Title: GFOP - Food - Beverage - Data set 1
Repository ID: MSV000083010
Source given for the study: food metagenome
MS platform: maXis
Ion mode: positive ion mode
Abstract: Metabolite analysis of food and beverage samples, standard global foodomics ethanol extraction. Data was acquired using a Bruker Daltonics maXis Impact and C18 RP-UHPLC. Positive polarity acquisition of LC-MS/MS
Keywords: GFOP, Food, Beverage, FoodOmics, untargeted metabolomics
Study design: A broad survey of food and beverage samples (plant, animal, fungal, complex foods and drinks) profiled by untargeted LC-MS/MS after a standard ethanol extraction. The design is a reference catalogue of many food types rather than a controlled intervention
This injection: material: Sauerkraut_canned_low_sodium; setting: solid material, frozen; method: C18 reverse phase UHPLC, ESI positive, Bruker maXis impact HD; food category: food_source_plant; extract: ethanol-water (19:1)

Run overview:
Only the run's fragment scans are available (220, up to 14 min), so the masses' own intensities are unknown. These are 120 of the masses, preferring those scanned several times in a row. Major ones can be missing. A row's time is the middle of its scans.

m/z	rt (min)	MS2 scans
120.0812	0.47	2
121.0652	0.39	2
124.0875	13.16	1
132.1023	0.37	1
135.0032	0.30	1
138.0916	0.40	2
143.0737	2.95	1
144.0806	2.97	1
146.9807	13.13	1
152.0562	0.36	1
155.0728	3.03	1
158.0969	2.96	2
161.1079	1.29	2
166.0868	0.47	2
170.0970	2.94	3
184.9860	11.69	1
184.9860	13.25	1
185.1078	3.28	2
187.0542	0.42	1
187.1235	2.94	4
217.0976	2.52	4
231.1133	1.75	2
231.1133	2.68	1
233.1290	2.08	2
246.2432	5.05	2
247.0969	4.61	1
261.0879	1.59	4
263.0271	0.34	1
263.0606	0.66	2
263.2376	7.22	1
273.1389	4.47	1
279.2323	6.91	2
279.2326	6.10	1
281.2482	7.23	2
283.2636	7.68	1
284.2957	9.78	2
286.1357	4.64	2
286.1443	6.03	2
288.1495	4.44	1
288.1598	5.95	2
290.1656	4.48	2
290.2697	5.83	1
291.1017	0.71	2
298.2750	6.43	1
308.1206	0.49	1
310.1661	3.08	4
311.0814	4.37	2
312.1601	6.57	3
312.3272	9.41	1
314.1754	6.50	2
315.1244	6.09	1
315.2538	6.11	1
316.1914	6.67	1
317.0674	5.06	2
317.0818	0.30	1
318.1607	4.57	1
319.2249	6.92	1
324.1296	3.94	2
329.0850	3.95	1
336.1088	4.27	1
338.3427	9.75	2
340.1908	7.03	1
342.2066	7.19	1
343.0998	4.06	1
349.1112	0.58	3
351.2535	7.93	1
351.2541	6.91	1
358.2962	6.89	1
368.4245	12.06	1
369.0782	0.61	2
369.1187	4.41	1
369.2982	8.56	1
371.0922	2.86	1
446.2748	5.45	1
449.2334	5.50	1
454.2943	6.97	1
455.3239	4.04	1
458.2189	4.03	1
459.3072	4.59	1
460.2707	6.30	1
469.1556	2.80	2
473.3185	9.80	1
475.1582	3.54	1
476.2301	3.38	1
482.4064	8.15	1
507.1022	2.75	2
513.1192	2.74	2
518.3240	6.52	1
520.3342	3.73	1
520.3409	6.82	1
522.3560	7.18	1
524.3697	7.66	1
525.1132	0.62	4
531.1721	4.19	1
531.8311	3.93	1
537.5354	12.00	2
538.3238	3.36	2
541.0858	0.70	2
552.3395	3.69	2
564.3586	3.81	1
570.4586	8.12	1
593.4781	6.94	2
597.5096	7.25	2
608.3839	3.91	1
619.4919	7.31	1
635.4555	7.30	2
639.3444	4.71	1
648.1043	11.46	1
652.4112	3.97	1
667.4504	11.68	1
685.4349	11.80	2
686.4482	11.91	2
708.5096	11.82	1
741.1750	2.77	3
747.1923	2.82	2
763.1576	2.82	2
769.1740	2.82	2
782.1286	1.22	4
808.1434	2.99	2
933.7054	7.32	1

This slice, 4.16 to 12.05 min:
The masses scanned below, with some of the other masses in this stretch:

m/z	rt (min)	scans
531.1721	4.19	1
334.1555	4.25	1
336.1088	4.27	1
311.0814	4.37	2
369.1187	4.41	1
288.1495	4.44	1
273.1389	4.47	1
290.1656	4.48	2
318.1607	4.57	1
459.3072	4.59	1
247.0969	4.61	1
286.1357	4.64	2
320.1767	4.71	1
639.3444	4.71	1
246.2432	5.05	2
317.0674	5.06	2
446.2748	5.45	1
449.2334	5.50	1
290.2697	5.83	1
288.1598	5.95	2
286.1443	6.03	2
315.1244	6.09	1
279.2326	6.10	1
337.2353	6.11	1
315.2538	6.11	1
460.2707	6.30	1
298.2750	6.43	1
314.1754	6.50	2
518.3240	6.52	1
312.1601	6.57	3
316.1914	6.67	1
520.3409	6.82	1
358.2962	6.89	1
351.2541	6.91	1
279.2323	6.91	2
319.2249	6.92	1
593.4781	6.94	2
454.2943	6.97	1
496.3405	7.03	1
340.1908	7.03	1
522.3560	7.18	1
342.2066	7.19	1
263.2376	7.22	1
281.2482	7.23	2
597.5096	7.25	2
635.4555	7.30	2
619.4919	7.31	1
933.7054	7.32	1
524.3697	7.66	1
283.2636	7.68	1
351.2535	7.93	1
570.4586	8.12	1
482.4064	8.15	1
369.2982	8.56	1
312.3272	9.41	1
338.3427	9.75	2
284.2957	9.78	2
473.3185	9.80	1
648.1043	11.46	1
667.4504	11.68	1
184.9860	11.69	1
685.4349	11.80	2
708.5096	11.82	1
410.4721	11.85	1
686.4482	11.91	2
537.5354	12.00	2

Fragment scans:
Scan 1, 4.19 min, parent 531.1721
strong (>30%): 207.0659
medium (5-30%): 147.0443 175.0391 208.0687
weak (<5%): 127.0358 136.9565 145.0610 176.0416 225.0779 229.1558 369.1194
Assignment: The ion is C23H31O14+. Likely class: Cinnamic acids and derivatives.
Fragment ions: 207.0659 = C11H11O4+; 175.0391 = C10H7O3+; 147.0443 = C9H7O2+

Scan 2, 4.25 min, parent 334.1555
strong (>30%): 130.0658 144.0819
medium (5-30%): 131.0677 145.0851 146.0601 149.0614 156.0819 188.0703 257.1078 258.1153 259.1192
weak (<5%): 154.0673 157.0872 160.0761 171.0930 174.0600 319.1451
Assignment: Ion C20H20N3O2+, likely [M+H]+ of C20H19N3O2; structure open. Likely class: Indoles and derivatives.
Fragment ions: 257.1078 = C18H13N2+ (loss of C2H7NO2); 188.0703 = C11H10NO2+; 156.0819 = C11H10N+; 146.0601 = C9H8NO+; 144.0819 = C10H10N+; 130.0658 = C9H8N+

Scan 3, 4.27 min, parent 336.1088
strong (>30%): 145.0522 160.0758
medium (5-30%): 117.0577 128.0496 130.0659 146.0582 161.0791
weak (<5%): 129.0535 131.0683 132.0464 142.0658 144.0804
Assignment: Tentatively COn1cc(CC2(O)C(=O)OC3C(O)COC32O)c2ccccc21 or a related isomer (C16H17NO7, [M+H]+).
Fragment ions: 160.0758 = C10H10NO+; 145.0522 = C9H7NO+•; 130.0659 = C9H8N+; 128.0496 = C9H6N+; 117.0577 = C8H7N+•

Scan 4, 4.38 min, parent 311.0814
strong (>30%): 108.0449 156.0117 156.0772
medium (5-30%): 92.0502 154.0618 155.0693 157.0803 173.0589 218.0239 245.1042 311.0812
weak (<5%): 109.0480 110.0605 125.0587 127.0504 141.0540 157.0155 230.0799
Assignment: Likely Sulfadimethoxine, COc1cc(NS(=O)(=O)c2ccc(N)cc2)nc(OC)n1 (C12H14N4O4S, [M+H]+). Likely class: Benzene and substituted derivatives.
Fragment ions: 311.0812 = precursor; 245.1042 = C12H13N4O2+ (loss of H2O2S); 218.0239 = C6H8N3O4S+ (loss of C6H7N); 156.0772 = C6H10N3O2+; 156.0117 = C6H6NO2S+; 154.0618 = C6H8N3O2+; 108.0449 = C6H6NO+; 92.0502 = C6H6N+
Possible structures for C12H14N4O4S [M+H]+ (probability): Sulfadimethoxine, COc1cc(NS(=O)(=O)c2ccc(N)cc2)nc(OC)n1 0.79; sulphamoprine, COc1cc(OC)nc(NS(=O)(=O)c2ccc(N)cc2)n1 0.09; Sulfadoxine, COc1ncnc(NS(=O)(=O)c2ccc(N)cc2)c1OC 0.05; something else 0.07

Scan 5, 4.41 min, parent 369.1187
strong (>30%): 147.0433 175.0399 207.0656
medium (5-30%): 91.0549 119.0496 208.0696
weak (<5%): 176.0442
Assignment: The ion is C17H21O9+. Likely class: Cinnamic acids and derivatives.
Fragment ions: 207.0656 = C11H11O4+; 175.0399 = C10H7O3+; 119.0496 = C8H7O+; 91.0549 = C7H7+

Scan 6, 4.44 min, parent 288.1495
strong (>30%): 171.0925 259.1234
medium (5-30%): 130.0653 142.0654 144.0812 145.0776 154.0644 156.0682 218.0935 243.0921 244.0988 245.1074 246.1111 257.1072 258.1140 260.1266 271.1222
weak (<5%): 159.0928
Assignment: Ion C19H18N3+, likely [M+H]+ of C19H17N3; structure open. Likely class: Harmala alkaloids.
Fragment ions: 259.1234 = C18H15N2+ (loss of CH3N); 257.1072 = C18H13N2+ (loss of CH5N); 245.1074 = C17H13N2+ (loss of C2H5N); 243.0921 = C17H11N2+ (loss of C2H7N); 171.0925 = C11H11N2+; 159.0928 = C10H11N2+; 144.0812 = C10H10N+; 142.0654 = C10H8N+; 130.0653 = C9H8N+
Possible structures for C19H17N3 [M+H]+ (probability): 1-(1H-indol-3-yl)-2,3,4,9-tetrahydro-1H-pyrido[3,4-b]indole, c1ccc2c(C3NCCc4c3[nH]c3ccccc43)c[nH]c2c1 0.48; C1=CC2c3[nH]c4ccccc4c3CCN2Cc2cnccc21 0.06; 1-(1H-indol-2-yl)-2,3,4,9-tetrahydro-1H-pyrido[3,4-b]indole, c1ccc2[nH]c(C3NCCc4c3[nH]c3ccccc43)cc2c1 0.06; something else 0.40

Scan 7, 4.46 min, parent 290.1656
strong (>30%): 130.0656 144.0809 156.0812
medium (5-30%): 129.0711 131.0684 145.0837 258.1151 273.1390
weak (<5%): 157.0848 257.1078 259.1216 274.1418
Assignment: Ion C19H20N3+, likely [M+H]+ of C19H19N3; structure open. Likely class: Indoles and derivatives.
Fragment ions: 273.1390 = C19H17N2+ (loss of NH3); 156.0812 = C11H10N+; 144.0809 = C10H10N+; 130.0656 = C9H8N+; 129.0711 = C10H9+

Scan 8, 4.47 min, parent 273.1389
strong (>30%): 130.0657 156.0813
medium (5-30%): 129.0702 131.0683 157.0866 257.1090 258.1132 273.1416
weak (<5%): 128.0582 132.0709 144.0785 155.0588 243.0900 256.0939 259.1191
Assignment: Comes out with scan 7, and together they fit one molecule, C19H19N3, as [M+H]+ there and [M+H-NH3]+ here. The ion is then C19H17N2+.
Fragment ions: 273.1416 = precursor; 257.1090 = C18H13N2+ (loss of CH4); 156.0813 = C11H10N+; 130.0657 = C9H8N+; 129.0702 = C10H9+
Possible structures for C19H16N2 [M+H]+ (probability): CC=C(c1c[nH]c2ccccc12)c1c[nH]c2ccccc12 (in silico) 0.07; CC(=Cc1c[nH]c2ccccc12)c1c[nH]c2ccccc12 (in silico) 0.03; something else 0.90

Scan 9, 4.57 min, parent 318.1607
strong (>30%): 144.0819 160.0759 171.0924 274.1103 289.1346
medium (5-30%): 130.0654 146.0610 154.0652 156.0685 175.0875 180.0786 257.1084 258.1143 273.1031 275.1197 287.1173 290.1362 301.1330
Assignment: The ion is C20H20N3O+. Likely class: Harmala alkaloids.
Fragment ions: 289.1346 = C19H17N2O+ (loss of CH3N); 275.1197 = C18H15N2O+ (loss of C2H5N); 274.1103 = C18H14N2O+•; 273.1031 = C18H13N2O+ (loss of C2H7N); 257.1084 = C18H13N2+ (loss of C2H7NO); 175.0875 = C10H11N2O+; 171.0924 = C11H11N2+; 160.0759 = C10H10NO+; 154.0652 = C11H8N+; 146.0610 = C9H8NO+; 144.0819 = C10H10N+; 130.0654 = C9H8N+

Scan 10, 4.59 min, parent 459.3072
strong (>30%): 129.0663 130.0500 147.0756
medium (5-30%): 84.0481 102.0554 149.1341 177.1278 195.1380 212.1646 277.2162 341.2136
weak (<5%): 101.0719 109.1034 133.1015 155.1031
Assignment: Ion C23H43N2O7+, likely [M+H]+ of C23H42N2O7; structure open.
Fragment ions: 341.2136 = C22H29O3+; 277.2162 = C18H29O2+; 212.1646 = C12H22NO2+; 195.1380 = C12H19O2+; 177.1278 = C12H17O+; 133.1015 = C10H13+; 130.0500 = C5H8NO3+; 129.0663 = C5H9N2O2+; 102.0554 = C4H8NO2+; 101.0719 = C4H9N2O+

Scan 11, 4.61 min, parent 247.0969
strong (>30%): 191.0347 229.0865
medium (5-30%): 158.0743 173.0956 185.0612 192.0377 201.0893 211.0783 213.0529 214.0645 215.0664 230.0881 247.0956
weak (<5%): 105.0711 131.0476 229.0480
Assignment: Tentative composition C14H15O4+. Another ion of the same compound would help confirm this.
Fragment ions: 247.0956 = precursor; 229.0865 = C14H13O3+ (loss of H2O); 191.0347 = C10H7O4+ (loss of C4H8); 185.0612 = C12H9O2+ (loss of C2H6O2); 105.0711 = C8H9+

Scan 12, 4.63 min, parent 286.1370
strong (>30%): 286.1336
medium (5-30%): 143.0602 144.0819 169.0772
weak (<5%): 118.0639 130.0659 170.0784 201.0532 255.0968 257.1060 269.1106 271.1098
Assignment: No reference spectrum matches. No formula scored well. Losses from the precursor: NH3 to 269.1106. Low-mass fragments fit 169.0772 C11H9N2+, 143.0602 C9H7N2+, 130.0659 C9H8N+. Commonly read as 130.0659 (indole methylene), though other structures fit.

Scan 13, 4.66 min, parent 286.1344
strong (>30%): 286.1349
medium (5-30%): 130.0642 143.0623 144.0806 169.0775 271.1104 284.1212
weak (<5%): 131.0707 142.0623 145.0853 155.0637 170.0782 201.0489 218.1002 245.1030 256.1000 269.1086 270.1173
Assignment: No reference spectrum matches. No formula scored well. Losses from the precursor: NH3 to 269.1086. Low-mass fragments fit 144.0806 C10H10N+.

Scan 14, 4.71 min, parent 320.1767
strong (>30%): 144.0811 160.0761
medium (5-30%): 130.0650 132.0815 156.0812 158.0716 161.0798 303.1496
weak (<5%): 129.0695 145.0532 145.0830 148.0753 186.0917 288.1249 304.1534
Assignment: The ion is C20H22N3O+. Likely class: Indoles and derivatives.
Fragment ions: 303.1496 = C20H19N2O+ (loss of NH3); 160.0761 = C10H10NO+; 158.0716 = C9H8N3+; 156.0812 = C11H10N+; 144.0811 = C10H10N+; 132.0815 = C9H10N+; 130.0650 = C9H8N+

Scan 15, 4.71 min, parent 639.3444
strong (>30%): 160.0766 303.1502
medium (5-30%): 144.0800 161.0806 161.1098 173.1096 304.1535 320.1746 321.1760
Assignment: Tentative composition C40H43N6O2+. Another ion of the same compound would help confirm this.
Fragment ions: 320.1746 = C18H20N6+•; 303.1502 = C20H19N2O+; 160.0766 = C10H10NO+

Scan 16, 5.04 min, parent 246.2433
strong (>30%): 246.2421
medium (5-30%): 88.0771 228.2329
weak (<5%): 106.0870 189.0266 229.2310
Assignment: The ion is C14H32NO2+. A better scan would help confirm this.
Fragment ions: 246.2421 = precursor; 228.2329 = C14H30NO+ (loss of H2O)

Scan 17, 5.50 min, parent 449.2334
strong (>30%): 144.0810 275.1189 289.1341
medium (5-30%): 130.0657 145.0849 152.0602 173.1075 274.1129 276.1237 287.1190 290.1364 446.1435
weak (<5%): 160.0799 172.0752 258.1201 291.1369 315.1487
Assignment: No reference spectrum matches. No formula scored well. Low-mass fragments fit 173.1075 C11H13N2+, 144.0810 C10H10N+, 130.0657 C9H8N+.

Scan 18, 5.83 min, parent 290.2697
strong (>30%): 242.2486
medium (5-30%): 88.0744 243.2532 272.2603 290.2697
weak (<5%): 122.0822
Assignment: Ion C16H36NO3+, likely [M+H]+ of C16H35NO3; structure open. Likely class: Organonitrogen compounds.
Fragment ions: 290.2697 = precursor; 272.2603 = C16H34NO2+ (loss of H2O); 242.2486 = C15H32NO+ (loss of CH4O2); 122.0822 = C4H12NO3+
Possible structures for C16H35NO3 [M+H]+ (probability): N,N-bis(2-hydroxyethyl)dodecan-1-amine oxide, CCCCCCCCCCCC[N+]([O-])(CCO)CCO 0.46; something else 0.54

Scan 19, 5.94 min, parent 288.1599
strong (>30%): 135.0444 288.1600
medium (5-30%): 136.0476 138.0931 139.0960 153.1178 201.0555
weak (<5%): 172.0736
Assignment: Tentative composition C17H22NO3+. A better scan would help confirm this.
Fragment ions: 288.1600 = precursor; 201.0555 = C12H9O3+ (loss of C5H13N); 135.0444 = C8H7O2+

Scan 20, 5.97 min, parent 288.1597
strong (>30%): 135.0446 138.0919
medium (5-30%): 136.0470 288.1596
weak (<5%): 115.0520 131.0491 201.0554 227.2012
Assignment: [M+H]+, C17H21NO3, C(C=CC(=O)N1CCCCC1)Cc1ccc2c(c1)OCO2, Piperanine [level 2].
Fragment ions: 288.1596 = precursor; 138.0919 = C8H12NO+; 135.0446 = C8H7O2+ methylenedioxybenzyl or methoxybenzoyl; 131.0491 = C9H7O+

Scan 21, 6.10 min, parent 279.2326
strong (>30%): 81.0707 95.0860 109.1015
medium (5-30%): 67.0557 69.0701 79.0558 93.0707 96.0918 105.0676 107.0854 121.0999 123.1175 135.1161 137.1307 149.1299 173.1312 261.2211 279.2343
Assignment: Probably FA 18:3, C18H30O2, as [M+H]+.
Fragment ions: 279.2343 = precursor; 261.2211 = C18H29O+ (loss of H2O); 123.1175 = C9H15+; 109.1015 = C8H13+; 107.0854 = C8H11+; 95.0860 = C7H11+; 93.0707 = C7H9+; 81.0707 = C6H9+; 69.0701 = C5H9+

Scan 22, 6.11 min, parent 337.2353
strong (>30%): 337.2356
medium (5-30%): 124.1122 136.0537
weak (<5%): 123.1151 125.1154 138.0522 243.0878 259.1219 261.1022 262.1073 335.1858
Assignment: The ion is C18H34NaO4+. Another ion of the same compound would help confirm this.

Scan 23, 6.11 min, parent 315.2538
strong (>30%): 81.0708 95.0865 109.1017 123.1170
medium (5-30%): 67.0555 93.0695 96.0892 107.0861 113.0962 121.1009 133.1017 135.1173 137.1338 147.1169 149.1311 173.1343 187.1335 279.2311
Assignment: Ion C18H35O4+, likely [M+H]+ of C18H34O4; structure open.
Fragment ions: 187.1335 = C10H19O3+; 147.1169 = C11H15+; 137.1338 = C10H17+; 135.1173 = C10H15+; 133.1017 = C10H13+; 123.1170 = C9H15+; 121.1009 = C9H13+; 113.0962 = C7H13O+; 109.1017 = C8H13+; 107.0861 = C8H11+; 95.0865 = C7H11+; 93.0695 = C7H9+; 81.0708 = C6H9+
Possible structures for C18H34O4 [M+H]+ (probability): 18-hydroxy-(9,10)-epoxy-octadecanoate, O=C(O)CCCCCCCC1OC1CCCCCCCCO 0.11; something else 0.89

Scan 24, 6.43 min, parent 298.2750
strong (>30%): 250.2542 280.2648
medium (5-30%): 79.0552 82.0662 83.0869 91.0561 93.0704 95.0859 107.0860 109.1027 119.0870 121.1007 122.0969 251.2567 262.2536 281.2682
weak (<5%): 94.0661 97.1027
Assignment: Tentatively the lipid SPB 18:2;O2 (C18H35NO2, [M+H]+).
Fragment ions: 280.2648 = C18H34NO+ (loss of H2O); 262.2536 = C18H32N+ (loss of 2 H2O); 250.2542 = C17H32N+ (loss of CH4O2); 122.0969 = C8H12N+; 121.1007 = C9H13+; 107.0860 = C8H11+; 95.0859 = C7H11+; 94.0661 = C6H8N+; 93.0704 = C7H9+; 82.0662 = C5H8N+; 79.0552 = C6H7+

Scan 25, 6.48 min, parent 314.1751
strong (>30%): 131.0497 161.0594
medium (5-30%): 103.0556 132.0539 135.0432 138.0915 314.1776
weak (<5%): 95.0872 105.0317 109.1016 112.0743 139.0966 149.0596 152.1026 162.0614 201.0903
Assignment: The ion is C19H24NO3+. Likely class: Benzodioxoles. A better scan would help confirm this.
Fragment ions: 314.1776 = precursor; 161.0594 = C10H9O2+; 138.0915 = C8H12NO+; 131.0497 = C9H7O+

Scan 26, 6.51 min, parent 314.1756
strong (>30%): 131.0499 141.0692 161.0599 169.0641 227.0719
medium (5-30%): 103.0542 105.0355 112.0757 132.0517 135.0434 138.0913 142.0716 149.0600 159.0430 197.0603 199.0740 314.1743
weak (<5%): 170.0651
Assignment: The ion is C19H24NO3+. Likely class: Benzodioxoles.
Fragment ions: 314.1743 = precursor; 227.0719 = C14H11O3+ (loss of C5H13N); 197.0603 = C13H9O2+; 161.0599 = C10H9O2+; 149.0600 = C9H9O2+; 138.0913 = C8H12NO+; 131.0499 = C9H7O+; 112.0757 = C6H10NO+; 103.0542 = C8H7+

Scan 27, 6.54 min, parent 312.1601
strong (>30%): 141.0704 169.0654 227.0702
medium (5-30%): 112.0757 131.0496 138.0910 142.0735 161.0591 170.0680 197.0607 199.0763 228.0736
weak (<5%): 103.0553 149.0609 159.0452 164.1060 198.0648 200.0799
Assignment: The ion is C19H22NO3+.
Fragment ions: 227.0702 = C14H11O3+ (loss of C5H11N); 199.0763 = C13H11O2+; 197.0607 = C13H9O2+; 169.0654 = C12H9O+; 149.0609 = C9H9O2+; 141.0704 = C11H9+; 138.0910 = C8H12NO+; 131.0496 = C9H7O+; 112.0757 = C6H10NO+; 103.0553 = C8H7+

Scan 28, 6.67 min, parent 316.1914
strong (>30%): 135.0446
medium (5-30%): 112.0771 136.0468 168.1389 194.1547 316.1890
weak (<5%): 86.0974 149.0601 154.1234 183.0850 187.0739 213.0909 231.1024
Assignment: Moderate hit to piperettine, O=C(CCCCC=Cc1ccc2c(c1)OCO2)N1CCCCC1; C19H25NO3 as [M+H]+. The formula is firmer than the structure. Belongs to Benzodioxoles.
Fragment ions: 316.1890 = precursor; 231.1024 = C14H15O3+ (loss of C5H11N); 194.1547 = C12H20NO+; 135.0446 = C8H7O2+

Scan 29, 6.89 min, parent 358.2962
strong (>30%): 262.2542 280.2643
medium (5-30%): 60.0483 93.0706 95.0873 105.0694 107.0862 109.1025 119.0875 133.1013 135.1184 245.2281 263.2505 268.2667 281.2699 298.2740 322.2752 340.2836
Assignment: The ion is C20H40NO4+.
Fragment ions: 322.2752 = C20H36NO2+ (loss of 2 H2O); 298.2740 = C18H36NO2+ (loss of C2H4O2); 280.2643 = C18H34NO+ (loss of C2H6O3); 262.2542 = C18H32N+; 245.2281 = C18H29+; 133.1013 = C10H13+; 109.1025 = C8H13+; 107.0862 = C8H11+; 105.0694 = C8H9+; 93.0706 = C7H9+

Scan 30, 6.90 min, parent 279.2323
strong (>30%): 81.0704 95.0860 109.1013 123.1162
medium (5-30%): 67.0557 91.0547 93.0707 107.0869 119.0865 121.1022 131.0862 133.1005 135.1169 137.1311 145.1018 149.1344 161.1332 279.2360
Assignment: Probably FA 18:3, C18H30O2, as [M+H]+.
Fragment ions: 279.2360 = precursor; 161.1332 = C12H17+; 145.1018 = C11H13+; 135.1169 = C10H15+; 131.0862 = C10H11+; 123.1162 = C9H15+; 121.1022 = C9H13+; 119.0865 = C9H11+; 109.1013 = C8H13+; 95.0860 = C7H11+; 93.0707 = C7H9+; 91.0547 = C7H7+; 81.0704 = C6H9+

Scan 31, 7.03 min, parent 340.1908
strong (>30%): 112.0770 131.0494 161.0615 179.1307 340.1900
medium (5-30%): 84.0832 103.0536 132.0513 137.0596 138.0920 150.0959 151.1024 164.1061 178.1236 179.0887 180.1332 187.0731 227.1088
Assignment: The ion is C21H26NO3+. A better scan would help confirm this.
Fragment ions: 340.1900 = precursor; 179.1307 = C11H17NO+•; 178.1236 = C11H16NO+; 138.0920 = C8H12NO+; 137.0596 = C8H9O2+; 131.0494 = C9H7O+; 112.0770 = C6H10NO+; 103.0536 = C8H7+

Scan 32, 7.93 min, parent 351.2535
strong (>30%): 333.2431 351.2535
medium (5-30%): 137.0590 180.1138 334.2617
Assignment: Tentative composition C21H35O4+.
Fragment ions: 351.2535 = precursor; 333.2431 = C21H33O3+ (loss of H2O)

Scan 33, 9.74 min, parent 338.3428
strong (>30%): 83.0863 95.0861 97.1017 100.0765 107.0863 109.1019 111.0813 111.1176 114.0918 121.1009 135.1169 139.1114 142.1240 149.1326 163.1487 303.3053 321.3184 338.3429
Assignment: Ion C22H44NO+, likely [M+H]+ of C22H43NO; structure open. Likely class: Fatty Acyls.
Fragment ions: 338.3429 = precursor; 303.3053 = C22H39+ (loss of H2O + NH3); 163.1487 = C12H19+; 149.1326 = C11H17+; 142.1240 = C8H16NO+; 139.1114 = C9H15O+; 135.1169 = C10H15+; 121.1009 = C9H13+; 114.0918 = C6H12NO+; 111.1176 = C8H15+; 111.0813 = C7H11O+; 109.1019 = C8H13+; 107.0863 = C8H11+; 100.0765 = C5H10NO+; 97.1017 = C7H13+; 95.0861 = C7H11+; 83.0863 = C6H11+

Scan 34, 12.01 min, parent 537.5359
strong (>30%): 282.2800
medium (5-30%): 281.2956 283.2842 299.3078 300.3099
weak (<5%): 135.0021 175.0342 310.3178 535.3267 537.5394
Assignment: Tentatively N-[2-(hexadecanoylamino)ethyl]hexadecanamide, CCCCCCCCCCCCCCCC(=O)NCCNC(=O)CCCCCCCCCCCCCCC or a related isomer (C34H68N2O2, [M+H]+).
Fragment ions: 537.5394 = precursor; 299.3078 = C18H39N2O+; 282.2800 = C18H36NO+; 281.2956 = C18H37N2+

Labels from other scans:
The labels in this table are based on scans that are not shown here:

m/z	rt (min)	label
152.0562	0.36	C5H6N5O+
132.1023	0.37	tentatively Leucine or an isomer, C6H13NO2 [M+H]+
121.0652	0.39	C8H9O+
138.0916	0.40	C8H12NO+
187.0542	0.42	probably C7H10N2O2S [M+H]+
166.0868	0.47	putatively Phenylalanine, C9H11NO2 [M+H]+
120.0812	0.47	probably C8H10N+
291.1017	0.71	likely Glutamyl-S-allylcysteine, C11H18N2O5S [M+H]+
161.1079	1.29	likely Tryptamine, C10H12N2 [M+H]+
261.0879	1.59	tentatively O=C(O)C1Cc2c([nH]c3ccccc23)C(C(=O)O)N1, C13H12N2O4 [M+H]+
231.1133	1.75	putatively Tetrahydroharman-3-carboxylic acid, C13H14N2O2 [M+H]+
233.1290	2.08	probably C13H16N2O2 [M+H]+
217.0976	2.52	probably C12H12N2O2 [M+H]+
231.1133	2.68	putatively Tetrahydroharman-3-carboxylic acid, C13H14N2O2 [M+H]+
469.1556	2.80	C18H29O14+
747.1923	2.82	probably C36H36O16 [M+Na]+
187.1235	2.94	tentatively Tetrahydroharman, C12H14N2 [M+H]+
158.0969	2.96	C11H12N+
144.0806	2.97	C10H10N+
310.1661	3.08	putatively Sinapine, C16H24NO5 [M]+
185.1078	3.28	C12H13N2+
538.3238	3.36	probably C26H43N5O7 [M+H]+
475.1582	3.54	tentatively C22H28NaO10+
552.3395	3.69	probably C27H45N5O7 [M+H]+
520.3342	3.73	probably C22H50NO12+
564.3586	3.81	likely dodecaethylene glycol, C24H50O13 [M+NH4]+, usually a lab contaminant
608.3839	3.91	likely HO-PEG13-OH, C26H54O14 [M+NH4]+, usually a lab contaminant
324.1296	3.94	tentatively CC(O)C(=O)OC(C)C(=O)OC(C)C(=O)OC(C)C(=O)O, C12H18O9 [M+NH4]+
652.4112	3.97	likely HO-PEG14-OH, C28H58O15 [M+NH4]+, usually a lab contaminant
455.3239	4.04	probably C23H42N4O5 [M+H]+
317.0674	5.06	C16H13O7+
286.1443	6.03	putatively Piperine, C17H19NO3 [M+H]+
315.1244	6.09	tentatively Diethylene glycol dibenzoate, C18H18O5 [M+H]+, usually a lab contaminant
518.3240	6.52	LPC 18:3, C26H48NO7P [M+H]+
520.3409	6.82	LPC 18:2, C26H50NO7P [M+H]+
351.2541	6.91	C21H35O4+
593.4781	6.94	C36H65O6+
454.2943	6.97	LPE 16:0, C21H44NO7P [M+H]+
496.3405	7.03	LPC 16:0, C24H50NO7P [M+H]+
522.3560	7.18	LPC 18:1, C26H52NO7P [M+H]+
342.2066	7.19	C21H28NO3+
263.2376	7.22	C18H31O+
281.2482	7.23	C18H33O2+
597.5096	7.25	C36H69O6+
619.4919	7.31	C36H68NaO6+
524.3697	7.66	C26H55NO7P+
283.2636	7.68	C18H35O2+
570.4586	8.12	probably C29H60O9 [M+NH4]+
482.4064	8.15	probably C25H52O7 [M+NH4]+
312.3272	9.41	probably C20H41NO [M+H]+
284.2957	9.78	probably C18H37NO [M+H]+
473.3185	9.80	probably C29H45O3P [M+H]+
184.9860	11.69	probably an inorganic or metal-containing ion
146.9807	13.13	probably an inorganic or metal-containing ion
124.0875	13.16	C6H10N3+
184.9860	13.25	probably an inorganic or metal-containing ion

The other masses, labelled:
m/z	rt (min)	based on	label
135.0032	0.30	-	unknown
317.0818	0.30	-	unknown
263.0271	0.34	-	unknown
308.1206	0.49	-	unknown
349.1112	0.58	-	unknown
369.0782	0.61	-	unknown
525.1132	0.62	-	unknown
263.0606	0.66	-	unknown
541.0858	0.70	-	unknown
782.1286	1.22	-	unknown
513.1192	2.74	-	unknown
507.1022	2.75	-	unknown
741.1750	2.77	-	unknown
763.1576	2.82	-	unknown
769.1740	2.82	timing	probably [M+2Na-H]+ of the molecule that gives 747.1923 (C36H36O16)
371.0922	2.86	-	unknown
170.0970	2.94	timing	probably [M+H-NH3]+ of the molecule that gives 187.1235 (tentatively Tetrahydroharman)
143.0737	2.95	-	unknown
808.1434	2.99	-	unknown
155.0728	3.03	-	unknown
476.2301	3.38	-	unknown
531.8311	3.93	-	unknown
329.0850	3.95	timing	probably [M+Na]+ of the molecule that gives 324.1296 (tentatively CC(O)C(=O)OC(C)C(=O)OC(C)C(=O)OC(C)C(=O)O)
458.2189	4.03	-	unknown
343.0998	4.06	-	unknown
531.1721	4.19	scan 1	C23H31O14+
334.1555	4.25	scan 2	probably C20H19N3O2 [M+H]+
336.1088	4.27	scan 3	tentatively COn1cc(CC2(O)C(=O)OC3C(O)COC32O)c2ccccc21 or an isomer, C16H17NO7 [M+H]+
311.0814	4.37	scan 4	likely Sulfadimethoxine, C12H14N4O4S [M+H]+, often an added standard
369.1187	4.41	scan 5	C17H21O9+
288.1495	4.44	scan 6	probably C19H17N3 [M+H]+
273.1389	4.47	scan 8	probably C19H16N2 [M+H]+
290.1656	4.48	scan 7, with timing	probably [M+NH4]+ of the molecule that gives 273.1389 (C19H16N2)
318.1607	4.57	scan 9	C20H20N3O+
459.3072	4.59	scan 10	probably C23H42N2O7 [M+H]+
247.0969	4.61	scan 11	tentatively C14H15O4+
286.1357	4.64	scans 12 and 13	unknown
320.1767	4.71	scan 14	C20H22N3O+
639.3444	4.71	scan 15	tentatively C40H43N6O2+
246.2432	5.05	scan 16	probably C14H32NO2+
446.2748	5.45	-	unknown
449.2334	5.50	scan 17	unknown
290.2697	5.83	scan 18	probably C16H35NO3 [M+H]+
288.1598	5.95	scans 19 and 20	putatively Piperanine, C17H21NO3 [M+H]+
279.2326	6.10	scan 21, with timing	likely FA 18:3, C18H30O2 [M+H]+, though it may just be [M+H-2H2O]+ of the molecule that gives 315.2538 (C18H34O4)
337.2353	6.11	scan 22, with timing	probably [M+Na]+ of the molecule that gives 315.2538 (C18H34O4)
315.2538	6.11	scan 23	probably C18H34O4 [M+H]+
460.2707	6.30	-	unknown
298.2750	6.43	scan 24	tentatively SPB 18:2;O2, C18H35NO2 [M+H]+
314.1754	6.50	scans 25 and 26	probably C19H24NO3+
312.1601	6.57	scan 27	C19H22NO3+
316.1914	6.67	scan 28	tentatively piperettine or an isomer, C19H25NO3 [M+H]+
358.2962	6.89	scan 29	C20H40NO4+
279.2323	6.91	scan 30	likely FA 18:3, C18H30O2 [M+H]+
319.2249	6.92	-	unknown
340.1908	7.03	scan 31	probably C21H26NO3+
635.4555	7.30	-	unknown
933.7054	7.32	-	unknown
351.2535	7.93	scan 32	tentatively C21H35O4+
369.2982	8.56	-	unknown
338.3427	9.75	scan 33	probably C22H43NO [M+H]+
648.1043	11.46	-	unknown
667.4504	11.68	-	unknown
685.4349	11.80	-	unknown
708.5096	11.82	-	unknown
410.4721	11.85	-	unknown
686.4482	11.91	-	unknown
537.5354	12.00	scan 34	tentatively N-[2-(hexadecanoylamino)ethyl]hexadecanamide or an isomer, C34H68N2O2 [M+H]+, usually a lab contaminant
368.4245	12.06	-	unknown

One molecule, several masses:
- At 2.82 min, 2 masses probably come from one molecule, C36H36O16: 747.1923 [M+Na]+ and 769.1740 [M+2Na-H]+.
- At 2.94 min, 2 masses probably come from one molecule, tentatively Tetrahydroharman (C12H14N2): 187.1235 [M+H]+ and 170.0970 [M+H-NH3]+.
- At 3.94 min, 2 masses probably come from one molecule, tentatively CC(O)C(=O)OC(C)C(=O)OC(C)C(=O)OC(C)C(=O)O (C12H18O9): 324.1296 [M+NH4]+ and 329.0850 [M+Na]+.
- At 4.47 min, 2 masses probably come from one molecule, C19H16N2: 273.1389 [M+H]+ and 290.1656 [M+NH4]+.
- At 6.11 min, 2 masses probably come from one molecule, C18H34O4: 315.2538 [M+H]+ and 337.2353 [M+Na]+.